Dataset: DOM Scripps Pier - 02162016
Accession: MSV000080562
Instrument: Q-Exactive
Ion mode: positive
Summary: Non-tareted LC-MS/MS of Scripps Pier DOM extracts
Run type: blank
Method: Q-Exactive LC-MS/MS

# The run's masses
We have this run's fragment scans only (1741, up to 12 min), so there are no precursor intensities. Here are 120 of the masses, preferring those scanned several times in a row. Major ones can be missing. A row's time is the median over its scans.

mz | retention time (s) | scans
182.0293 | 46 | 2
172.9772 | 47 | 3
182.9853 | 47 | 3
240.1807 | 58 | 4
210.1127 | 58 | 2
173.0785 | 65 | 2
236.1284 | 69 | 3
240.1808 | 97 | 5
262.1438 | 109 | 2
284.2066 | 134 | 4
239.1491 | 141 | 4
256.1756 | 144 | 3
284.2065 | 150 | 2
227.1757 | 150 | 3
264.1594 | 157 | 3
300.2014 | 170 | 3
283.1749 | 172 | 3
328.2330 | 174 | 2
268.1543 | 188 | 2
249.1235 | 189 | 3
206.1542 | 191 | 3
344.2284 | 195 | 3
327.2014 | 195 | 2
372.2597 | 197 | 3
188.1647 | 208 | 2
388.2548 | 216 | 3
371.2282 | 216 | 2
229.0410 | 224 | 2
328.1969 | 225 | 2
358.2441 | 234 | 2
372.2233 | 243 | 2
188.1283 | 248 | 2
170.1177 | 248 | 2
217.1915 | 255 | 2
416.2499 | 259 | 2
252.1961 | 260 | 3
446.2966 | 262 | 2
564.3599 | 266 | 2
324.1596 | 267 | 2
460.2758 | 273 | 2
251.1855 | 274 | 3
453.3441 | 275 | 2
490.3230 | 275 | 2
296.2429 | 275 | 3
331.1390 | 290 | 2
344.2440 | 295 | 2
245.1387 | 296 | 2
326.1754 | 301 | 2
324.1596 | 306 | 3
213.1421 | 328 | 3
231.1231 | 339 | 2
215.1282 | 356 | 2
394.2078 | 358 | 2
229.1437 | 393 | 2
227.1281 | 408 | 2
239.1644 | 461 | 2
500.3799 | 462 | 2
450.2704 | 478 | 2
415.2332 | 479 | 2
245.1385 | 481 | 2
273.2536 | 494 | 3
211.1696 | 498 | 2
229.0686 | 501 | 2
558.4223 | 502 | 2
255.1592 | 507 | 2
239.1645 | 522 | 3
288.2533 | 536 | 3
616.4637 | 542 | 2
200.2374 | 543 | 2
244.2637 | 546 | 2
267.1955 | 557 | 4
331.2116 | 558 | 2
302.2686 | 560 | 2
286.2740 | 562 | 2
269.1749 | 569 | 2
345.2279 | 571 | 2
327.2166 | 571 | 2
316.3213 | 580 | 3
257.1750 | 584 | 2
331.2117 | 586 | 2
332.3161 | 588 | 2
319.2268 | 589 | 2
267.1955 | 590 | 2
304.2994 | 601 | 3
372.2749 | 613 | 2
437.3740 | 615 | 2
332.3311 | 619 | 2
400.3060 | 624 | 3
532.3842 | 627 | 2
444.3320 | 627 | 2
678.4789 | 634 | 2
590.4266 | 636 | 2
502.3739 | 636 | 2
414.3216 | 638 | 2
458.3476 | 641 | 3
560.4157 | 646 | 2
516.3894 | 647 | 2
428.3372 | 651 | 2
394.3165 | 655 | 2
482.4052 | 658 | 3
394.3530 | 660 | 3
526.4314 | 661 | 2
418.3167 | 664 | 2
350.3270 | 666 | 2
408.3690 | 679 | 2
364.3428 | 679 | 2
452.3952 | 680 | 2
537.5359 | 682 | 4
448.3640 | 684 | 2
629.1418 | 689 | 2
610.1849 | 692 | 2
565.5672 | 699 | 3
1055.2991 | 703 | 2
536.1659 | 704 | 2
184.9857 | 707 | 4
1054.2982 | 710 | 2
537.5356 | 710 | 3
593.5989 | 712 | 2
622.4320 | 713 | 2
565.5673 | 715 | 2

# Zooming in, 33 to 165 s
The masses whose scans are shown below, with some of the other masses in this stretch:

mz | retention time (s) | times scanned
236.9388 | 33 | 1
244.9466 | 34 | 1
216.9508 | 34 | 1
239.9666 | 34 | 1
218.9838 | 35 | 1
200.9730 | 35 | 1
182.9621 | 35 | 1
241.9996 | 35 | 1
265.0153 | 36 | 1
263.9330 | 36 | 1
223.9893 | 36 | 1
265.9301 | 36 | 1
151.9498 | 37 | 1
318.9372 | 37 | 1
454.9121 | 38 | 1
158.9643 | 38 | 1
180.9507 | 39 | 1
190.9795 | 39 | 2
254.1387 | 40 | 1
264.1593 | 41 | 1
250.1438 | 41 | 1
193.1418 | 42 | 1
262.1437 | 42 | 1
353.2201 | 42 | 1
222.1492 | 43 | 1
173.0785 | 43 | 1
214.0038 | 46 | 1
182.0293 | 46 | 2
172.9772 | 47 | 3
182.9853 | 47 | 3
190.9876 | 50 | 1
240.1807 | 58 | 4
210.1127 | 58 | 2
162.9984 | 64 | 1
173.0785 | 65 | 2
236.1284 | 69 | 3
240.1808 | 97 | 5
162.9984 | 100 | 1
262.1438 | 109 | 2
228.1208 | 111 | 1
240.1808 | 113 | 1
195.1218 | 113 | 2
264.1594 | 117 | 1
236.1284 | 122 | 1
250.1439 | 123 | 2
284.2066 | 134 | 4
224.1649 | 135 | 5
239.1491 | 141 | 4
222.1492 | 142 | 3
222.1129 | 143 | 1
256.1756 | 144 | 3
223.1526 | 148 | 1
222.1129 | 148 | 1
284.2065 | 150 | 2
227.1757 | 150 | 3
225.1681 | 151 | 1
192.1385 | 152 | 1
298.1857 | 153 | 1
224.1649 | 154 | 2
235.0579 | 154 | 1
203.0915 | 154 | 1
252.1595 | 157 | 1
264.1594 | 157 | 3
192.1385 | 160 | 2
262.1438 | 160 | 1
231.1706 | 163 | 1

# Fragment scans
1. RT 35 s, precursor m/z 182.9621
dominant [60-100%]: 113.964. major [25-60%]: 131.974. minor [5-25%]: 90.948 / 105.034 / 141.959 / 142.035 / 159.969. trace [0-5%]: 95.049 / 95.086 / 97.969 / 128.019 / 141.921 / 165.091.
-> Reads as inorganic or metal-containing ion.

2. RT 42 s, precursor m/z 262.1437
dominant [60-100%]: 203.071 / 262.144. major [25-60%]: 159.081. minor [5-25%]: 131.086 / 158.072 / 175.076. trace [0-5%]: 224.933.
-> Ion formula C15H20NO3+; adduct and structure open.
Annotated peaks:
- 131.086: C10H11+
- 159.081: C11H11O+
- 175.076: C11H11O2+
- 203.071: C12H11O3+
- 262.144: precursor

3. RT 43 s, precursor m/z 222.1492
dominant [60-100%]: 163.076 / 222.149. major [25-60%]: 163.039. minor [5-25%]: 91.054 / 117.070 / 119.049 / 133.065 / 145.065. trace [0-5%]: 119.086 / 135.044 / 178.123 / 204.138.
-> Ion formula C13H20NO2+; adduct and structure open.
Annotated peaks:
- 91.054: C7H7+
- 117.070: C9H9+
- 119.049: C8H7O+
- 119.086: C9H11+
- 133.065: C9H9O+
- 145.065: C10H9O+
- 163.076: C10H11O2+
- 178.123: C11H16NO+
- 222.149: precursor

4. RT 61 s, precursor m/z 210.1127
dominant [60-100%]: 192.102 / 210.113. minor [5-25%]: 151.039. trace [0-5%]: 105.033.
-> Ion formula C11H16NO3+; adduct and structure open.
Annotated peaks:
- 105.033: C7H5O+
- 151.039: C8H7O3+
- 192.102: C11H14NO2+
- 210.113: precursor

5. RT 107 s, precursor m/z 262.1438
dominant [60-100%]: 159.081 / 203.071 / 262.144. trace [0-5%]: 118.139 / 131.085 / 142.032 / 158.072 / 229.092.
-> Ion formula C15H20NO3+; adduct and structure open.
Annotated peaks:
- 131.085: C10H11+
- 159.081: C11H11O+
- 203.071: C12H11O3+
- 262.144: precursor

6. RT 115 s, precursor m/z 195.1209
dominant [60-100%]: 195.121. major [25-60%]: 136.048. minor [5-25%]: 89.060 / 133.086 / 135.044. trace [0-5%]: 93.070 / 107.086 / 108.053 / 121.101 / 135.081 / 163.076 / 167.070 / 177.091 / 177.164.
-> Ion formula C11H16NO2+; adduct and structure open. The selected precursor is its M+1 isotope peak.

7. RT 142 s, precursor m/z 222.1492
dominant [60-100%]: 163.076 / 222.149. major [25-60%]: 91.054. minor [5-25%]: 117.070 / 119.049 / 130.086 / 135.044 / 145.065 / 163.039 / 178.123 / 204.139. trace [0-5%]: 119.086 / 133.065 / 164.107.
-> Ion formula C13H20NO2+; adduct and structure open.
Annotated peaks:
- 91.054: C7H7+
- 117.070: C9H9+
- 119.049: C8H7O+
- 119.086: C9H11+
- 130.086: C6H12NO2+
- 133.065: C9H9O+
- 135.044: C8H7O2+
- 145.065: C10H9O+
- 163.076: C10H11O2+
- 164.107: C10H14NO+
- 178.123: C11H16NO+
- 204.139: C13H18NO+
- 222.149: precursor

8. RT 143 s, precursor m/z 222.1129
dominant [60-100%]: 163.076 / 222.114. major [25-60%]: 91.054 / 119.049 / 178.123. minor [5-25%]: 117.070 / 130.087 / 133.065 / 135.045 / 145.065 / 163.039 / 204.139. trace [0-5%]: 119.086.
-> Ion formula C12H16NO3+; adduct and structure open.
Annotated peaks:
- 91.054: C7H7+
- 117.070: C9H9+
- 119.049: C8H7O+
- 119.086: C9H11+
- 130.087: C6H12NO2+
- 133.065: C9H9O+
- 135.045: C8H7O2+
- 145.065: C10H9O+
- 163.039: C9H7O3+
- 163.076: C10H11O2+
- 178.123: C11H16NO+
- 222.114: precursor

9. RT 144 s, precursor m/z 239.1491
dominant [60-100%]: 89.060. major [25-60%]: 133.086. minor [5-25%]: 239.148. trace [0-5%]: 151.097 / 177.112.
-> Ion formula C10H23O6+; adduct and structure open. Possibly formed in the source.
Annotated peaks:
- 89.060: C4H9O2+
- 133.086: C6H13O3+
- 177.112: C8H17O4+
- 239.148: precursor

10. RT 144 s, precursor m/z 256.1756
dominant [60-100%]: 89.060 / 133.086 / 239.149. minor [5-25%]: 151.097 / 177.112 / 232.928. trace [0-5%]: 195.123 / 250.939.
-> Best structure, with high confidence: pentaethylene glycol, OCCOCCOCCOCCOCCO (C10H22O6, [M+NH4]+).
Chance of each structure for C10H22O6 [M+NH4]+:
- 0.91 pentaethylene glycol, OCCOCCOCCOCCOCCO
- 0.09 not listed
Annotated peaks:
- 89.060: C4H9O2+ (piece *CCOCCO)
- 133.086: C6H13O3+ (piece *CCOCCOCCO)
- 151.097: C6H15O4+ (piece *OCCOCCOCCO)
- 177.112: C8H17O4+ (piece *CCOCCOCCOCCO)
- 195.123: C8H19O5+ (piece *OCCOCCOCCOCCO)
- 239.149: C10H23O6+

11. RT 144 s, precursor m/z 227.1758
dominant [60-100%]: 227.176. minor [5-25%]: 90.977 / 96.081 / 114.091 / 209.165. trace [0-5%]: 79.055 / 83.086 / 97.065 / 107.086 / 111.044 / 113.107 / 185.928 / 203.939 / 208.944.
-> Ion formula C12H23N2O2+; adduct and structure open.
Annotated peaks:
- 79.055: C6H7+
- 83.086: C6H11+
- 96.081: C6H10N+
- 97.065: C6H9O+
- 107.086: C8H11+
- 113.107: C6H13N2+
- 114.091: C6H12NO+
- 209.165: C12H21N2O+
- 227.176: precursor

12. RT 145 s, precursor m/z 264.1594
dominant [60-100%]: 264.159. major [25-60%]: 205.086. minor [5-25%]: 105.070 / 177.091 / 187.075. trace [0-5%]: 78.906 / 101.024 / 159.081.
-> Ion formula C15H22NO3+; adduct and structure open.
Annotated peaks:
- 101.024: C4H5O3+
- 105.070: C8H9+
- 159.081: C11H11O+
- 177.091: C11H13O2+
- 187.075: C12H11O2+
- 205.086: C12H13O3+
- 264.159: precursor

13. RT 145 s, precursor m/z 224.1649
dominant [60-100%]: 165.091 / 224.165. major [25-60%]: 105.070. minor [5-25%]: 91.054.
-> Ion formula C13H22NO2+; adduct and structure open.
Annotated peaks:
- 91.054: C7H7+
- 105.070: C8H9+
- 165.091: C10H13O2+
- 224.165: precursor

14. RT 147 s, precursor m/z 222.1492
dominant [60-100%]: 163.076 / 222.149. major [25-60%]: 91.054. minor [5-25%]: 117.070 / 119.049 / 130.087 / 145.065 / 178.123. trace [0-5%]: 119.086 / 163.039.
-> Ion formula C13H20NO2+; adduct and structure open.
Annotated peaks:
- 91.054: C7H7+
- 117.070: C9H9+
- 119.049: C8H7O+
- 119.086: C9H11+
- 130.087: C6H12NO2+
- 145.065: C10H9O+
- 163.076: C10H11O2+
- 178.123: C11H16NO+
- 222.149: precursor

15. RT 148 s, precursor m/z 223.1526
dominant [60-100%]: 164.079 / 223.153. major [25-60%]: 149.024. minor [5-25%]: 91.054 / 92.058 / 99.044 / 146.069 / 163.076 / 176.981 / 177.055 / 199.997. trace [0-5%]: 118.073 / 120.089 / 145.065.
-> Ion formula C13H20NO2+; adduct and structure open. The selected precursor is its M+1 isotope peak.

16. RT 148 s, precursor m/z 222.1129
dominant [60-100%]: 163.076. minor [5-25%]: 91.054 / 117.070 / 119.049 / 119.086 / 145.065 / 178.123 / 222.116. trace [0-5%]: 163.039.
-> Ion formula C12H16NO3+; adduct and structure open.
Annotated peaks:
- 91.054: C7H7+
- 117.070: C9H9+
- 119.049: C8H7O+
- 119.086: C9H11+
- 145.065: C10H9O+
- 163.039: C9H7O3+
- 163.076: C10H11O2+
- 178.123: C11H16NO+

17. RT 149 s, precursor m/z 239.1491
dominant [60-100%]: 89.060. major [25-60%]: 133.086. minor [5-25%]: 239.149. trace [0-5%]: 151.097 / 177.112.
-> Comes out with scan 10, and together they fit one molecule, C10H22O6, as [M+NH4]+ there and [M+H]+ here. The ion is then C10H23O6+.
Annotated peaks:
- 89.060: C4H9O2+
- 133.086: C6H13O3+
- 177.112: C8H17O4+
- 239.149: precursor

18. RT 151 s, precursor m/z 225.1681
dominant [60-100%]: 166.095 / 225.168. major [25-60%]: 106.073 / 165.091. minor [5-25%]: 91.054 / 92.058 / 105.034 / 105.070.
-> Ion formula C13H22NO2+; adduct and structure open. The selected precursor is its M+1 isotope peak.

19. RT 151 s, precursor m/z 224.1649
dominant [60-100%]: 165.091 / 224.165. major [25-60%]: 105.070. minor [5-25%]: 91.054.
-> Ion formula C13H22NO2+; adduct and structure open.
Annotated peaks:
- 91.054: C7H7+
- 105.070: C8H9+
- 165.091: C10H13O2+
- 224.165: precursor

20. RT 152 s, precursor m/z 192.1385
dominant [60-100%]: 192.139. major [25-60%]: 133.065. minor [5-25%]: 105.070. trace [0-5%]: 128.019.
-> Ion formula C12H18NO+; adduct and structure open.
Chance of each structure for C12H18NO [M]+:
- 0.32 trimethyl-[2-(4-methylphenyl)-2-oxoethyl]azanium, Cc1ccc(C(=O)C[N+](C)(C)C)cc1
- 0.68 not listed
Annotated peaks:
- 105.070: C8H9+
- 133.065: C9H9O+
- 192.139: precursor

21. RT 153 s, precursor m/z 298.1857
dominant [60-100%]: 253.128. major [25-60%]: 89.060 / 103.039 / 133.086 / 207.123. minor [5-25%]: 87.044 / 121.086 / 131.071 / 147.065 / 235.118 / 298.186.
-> C12H28NO7+; most likely C12H24O7 as [M+NH4]+. No structure assigned. Likely class: Carboxylic acids and derivatives.
Chance of each structure for C12H24O7 [M+NH4]+:
- 0.48 CCOC(=O)COCCOCCOCCOCCO
- 0.52 not listed
Annotated peaks:
- 87.044: C4H7O2+
- 89.060: C4H9O2+
- 103.039: C4H7O3+
- 121.086: C5H13O3+
- 131.071: C6H11O3+
- 133.086: C6H13O3+
- 147.065: C6H11O4+
- 207.123: C9H19O5+
- 235.118: C10H19O6+
- 253.128: C10H21O7+
- 298.186: precursor

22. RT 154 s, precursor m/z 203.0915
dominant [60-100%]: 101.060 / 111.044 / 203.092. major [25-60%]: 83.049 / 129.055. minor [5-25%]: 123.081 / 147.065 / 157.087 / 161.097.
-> C9H15O5+; most likely C9H14O5 as [M+H]+. No structure assigned.
Chance of each structure:
- 0.09 6-(2,3-dihydroxypropoxy)-6-oxohexanoic acid, O=C(O)CCCCC(=O)OCC(O)CO as [M+H-H2O]+
- 0.03 6-(oxiran-2-ylmethoxy)-6-oxohexanoic acid, O=C(O)CCCCC(=O)OCC1CO1 as [M+H]+
- 0.03 O=C1CCCCC(=O)OCC(O)CO1 as [M+H]+ (in silico)
- 0.85 not listed
Annotated peaks:
- 83.049: C5H7O+
- 101.060: C5H9O2+
- 111.044: C6H7O2+
- 123.081: C8H11O+
- 129.055: C6H9O3+
- 147.065: C6H11O4+
- 157.087: C8H13O3+
- 203.092: precursor

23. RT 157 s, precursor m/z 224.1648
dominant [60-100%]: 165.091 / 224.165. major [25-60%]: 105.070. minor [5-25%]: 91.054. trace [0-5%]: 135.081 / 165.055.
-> Ion formula C13H22NO2+; adduct and structure open.
Annotated peaks:
- 91.054: C7H7+
- 105.070: C8H9+
- 165.091: C10H13O2+
- 224.165: precursor

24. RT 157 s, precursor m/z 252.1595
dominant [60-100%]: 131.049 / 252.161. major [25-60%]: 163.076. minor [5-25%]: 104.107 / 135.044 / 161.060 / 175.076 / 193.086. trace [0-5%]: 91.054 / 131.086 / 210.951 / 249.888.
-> C14H22NO3+; most likely C14H22NO3 as [M]+. No structure assigned.
Chance of each structure for C14H22NO3 [M]+:
- 0.09 C[N+](C)(C)CCOC(=O)C(CO)c1ccccc1
- 0.03 C[N+](C)(C)CCOC(=O)C(O)Cc1ccccc1 (in silico)
- 0.88 not listed
Annotated peaks:
- 91.054: C7H7+
- 104.107: C5H14NO+
- 131.049: C9H7O+
- 135.044: C8H7O2+
- 163.076: C10H11O2+
- 175.076: C11H11O2+
- 193.086: C11H13O3+
- 252.161: precursor

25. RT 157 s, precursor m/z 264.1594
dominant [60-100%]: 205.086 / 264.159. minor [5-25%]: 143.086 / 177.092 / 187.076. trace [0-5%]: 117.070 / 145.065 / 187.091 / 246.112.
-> Ion formula C15H22NO3+; adduct and structure open.
Annotated peaks:
- 143.086: C11H11+
- 177.092: C11H13O2+
- 187.076: C12H11O2+
- 205.086: C12H13O3+
- 264.159: precursor

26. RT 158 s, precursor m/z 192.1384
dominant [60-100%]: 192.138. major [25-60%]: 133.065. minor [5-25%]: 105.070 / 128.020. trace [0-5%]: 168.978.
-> Ion formula C12H18NO+; adduct and structure open.
Annotated peaks:
- 105.070: C8H9+
- 133.065: C9H9O+
- 192.138: precursor

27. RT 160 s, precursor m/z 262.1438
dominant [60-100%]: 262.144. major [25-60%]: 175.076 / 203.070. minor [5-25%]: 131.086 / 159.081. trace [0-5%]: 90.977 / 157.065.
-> Ion formula C15H20NO3+; adduct and structure open.
Annotated peaks:
- 131.086: C10H11+
- 159.081: C11H11O+
- 175.076: C11H11O2+
- 203.070: C12H11O3+
- 262.144: precursor

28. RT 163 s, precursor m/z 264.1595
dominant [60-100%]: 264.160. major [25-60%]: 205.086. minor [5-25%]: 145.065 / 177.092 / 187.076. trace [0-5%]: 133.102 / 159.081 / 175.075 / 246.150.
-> Ion formula C15H22NO3+; adduct and structure open.
Annotated peaks:
- 133.102: C10H13+
- 145.065: C10H9O+
- 177.092: C11H13O2+
- 187.076: C12H11O2+
- 205.086: C12H13O3+
- 264.160: precursor

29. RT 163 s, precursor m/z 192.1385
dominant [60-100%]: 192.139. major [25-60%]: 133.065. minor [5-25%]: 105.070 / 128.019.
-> Ion formula C12H18NO+; adduct and structure open.
Annotated peaks:
- 105.070: C8H9+
- 133.065: C9H9O+
- 192.139: precursor

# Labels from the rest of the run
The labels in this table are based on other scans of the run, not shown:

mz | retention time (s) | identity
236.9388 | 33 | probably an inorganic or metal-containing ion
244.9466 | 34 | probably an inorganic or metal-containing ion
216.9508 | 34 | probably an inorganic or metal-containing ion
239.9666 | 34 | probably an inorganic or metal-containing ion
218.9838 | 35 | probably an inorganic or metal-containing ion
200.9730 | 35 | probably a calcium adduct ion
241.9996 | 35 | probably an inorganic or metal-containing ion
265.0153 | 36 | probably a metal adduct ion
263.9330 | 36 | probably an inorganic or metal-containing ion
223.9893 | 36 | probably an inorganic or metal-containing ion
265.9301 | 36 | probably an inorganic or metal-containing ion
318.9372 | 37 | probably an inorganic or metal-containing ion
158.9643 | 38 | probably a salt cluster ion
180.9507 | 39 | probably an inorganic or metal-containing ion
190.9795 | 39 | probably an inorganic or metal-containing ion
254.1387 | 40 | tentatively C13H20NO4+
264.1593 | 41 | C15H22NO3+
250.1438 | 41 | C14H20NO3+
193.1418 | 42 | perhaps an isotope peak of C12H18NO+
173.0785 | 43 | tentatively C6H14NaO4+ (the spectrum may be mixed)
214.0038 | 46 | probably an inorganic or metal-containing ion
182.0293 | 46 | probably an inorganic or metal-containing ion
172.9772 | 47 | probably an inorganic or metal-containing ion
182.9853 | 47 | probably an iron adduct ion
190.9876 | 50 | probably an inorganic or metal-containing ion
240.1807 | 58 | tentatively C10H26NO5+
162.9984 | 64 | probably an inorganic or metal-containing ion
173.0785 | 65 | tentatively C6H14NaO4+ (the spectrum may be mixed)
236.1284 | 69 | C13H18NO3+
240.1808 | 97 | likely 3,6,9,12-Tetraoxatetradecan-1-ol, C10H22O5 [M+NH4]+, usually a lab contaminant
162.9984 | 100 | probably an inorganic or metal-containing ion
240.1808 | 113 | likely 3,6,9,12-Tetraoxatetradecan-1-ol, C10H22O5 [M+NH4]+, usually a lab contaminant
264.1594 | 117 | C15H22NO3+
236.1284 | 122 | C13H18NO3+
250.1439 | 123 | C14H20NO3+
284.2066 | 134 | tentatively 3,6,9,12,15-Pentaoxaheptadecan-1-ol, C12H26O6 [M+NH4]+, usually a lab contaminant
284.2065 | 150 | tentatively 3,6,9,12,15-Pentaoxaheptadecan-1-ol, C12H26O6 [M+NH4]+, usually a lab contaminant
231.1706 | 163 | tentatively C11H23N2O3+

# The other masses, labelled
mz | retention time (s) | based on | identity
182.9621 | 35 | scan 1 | probably an inorganic or metal-containing ion
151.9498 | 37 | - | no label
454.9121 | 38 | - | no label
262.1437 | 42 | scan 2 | C15H20NO3+
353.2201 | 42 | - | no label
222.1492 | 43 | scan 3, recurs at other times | C13H20NO2+ (perhaps background, or a peak's tail)
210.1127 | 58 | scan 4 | C11H16NO3+
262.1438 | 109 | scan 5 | C15H20NO3+
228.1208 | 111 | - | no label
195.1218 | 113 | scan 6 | perhaps an isotope peak of C11H16NO2+
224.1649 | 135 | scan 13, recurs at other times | C13H22NO2+ (perhaps background, or a peak's tail)
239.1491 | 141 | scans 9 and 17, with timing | probably [M+H]+ of the molecule that gives 256.1756 (pentaethylene glycol), usually a lab contaminant
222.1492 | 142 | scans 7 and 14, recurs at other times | C13H20NO2+ (perhaps background, or a peak's tail)
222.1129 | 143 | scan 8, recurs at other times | C12H16NO3+ (perhaps background, or a peak's tail)
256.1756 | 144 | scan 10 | pentaethylene glycol, C10H22O6 [M+NH4]+, usually a lab contaminant
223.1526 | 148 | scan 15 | perhaps an isotope peak of C13H20NO2+
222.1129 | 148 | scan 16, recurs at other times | C12H16NO3+ (perhaps background, or a peak's tail)
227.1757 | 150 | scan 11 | C12H23N2O2+
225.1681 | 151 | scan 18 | perhaps an isotope peak of C13H22NO2+
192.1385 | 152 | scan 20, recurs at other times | C12H18NO+ (perhaps background, or a peak's tail)
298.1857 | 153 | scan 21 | probably C12H24O7 [M+NH4]+
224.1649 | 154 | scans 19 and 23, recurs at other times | C13H22NO2+ (perhaps background, or a peak's tail)
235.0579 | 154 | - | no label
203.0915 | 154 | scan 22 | probably C9H14O5 [M+H]+
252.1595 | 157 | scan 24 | probably C14H22NO3 [M]+
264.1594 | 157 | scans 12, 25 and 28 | C15H22NO3+
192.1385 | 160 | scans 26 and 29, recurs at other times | C12H18NO+ (perhaps background, or a peak's tail)
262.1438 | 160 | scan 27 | C15H20NO3+

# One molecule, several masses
- At 144 s, 2 masses probably come from one molecule, pentaethylene glycol (C10H22O6), usually a lab contaminant: 256.1756 [M+NH4]+ and 239.1491 [M+H]+.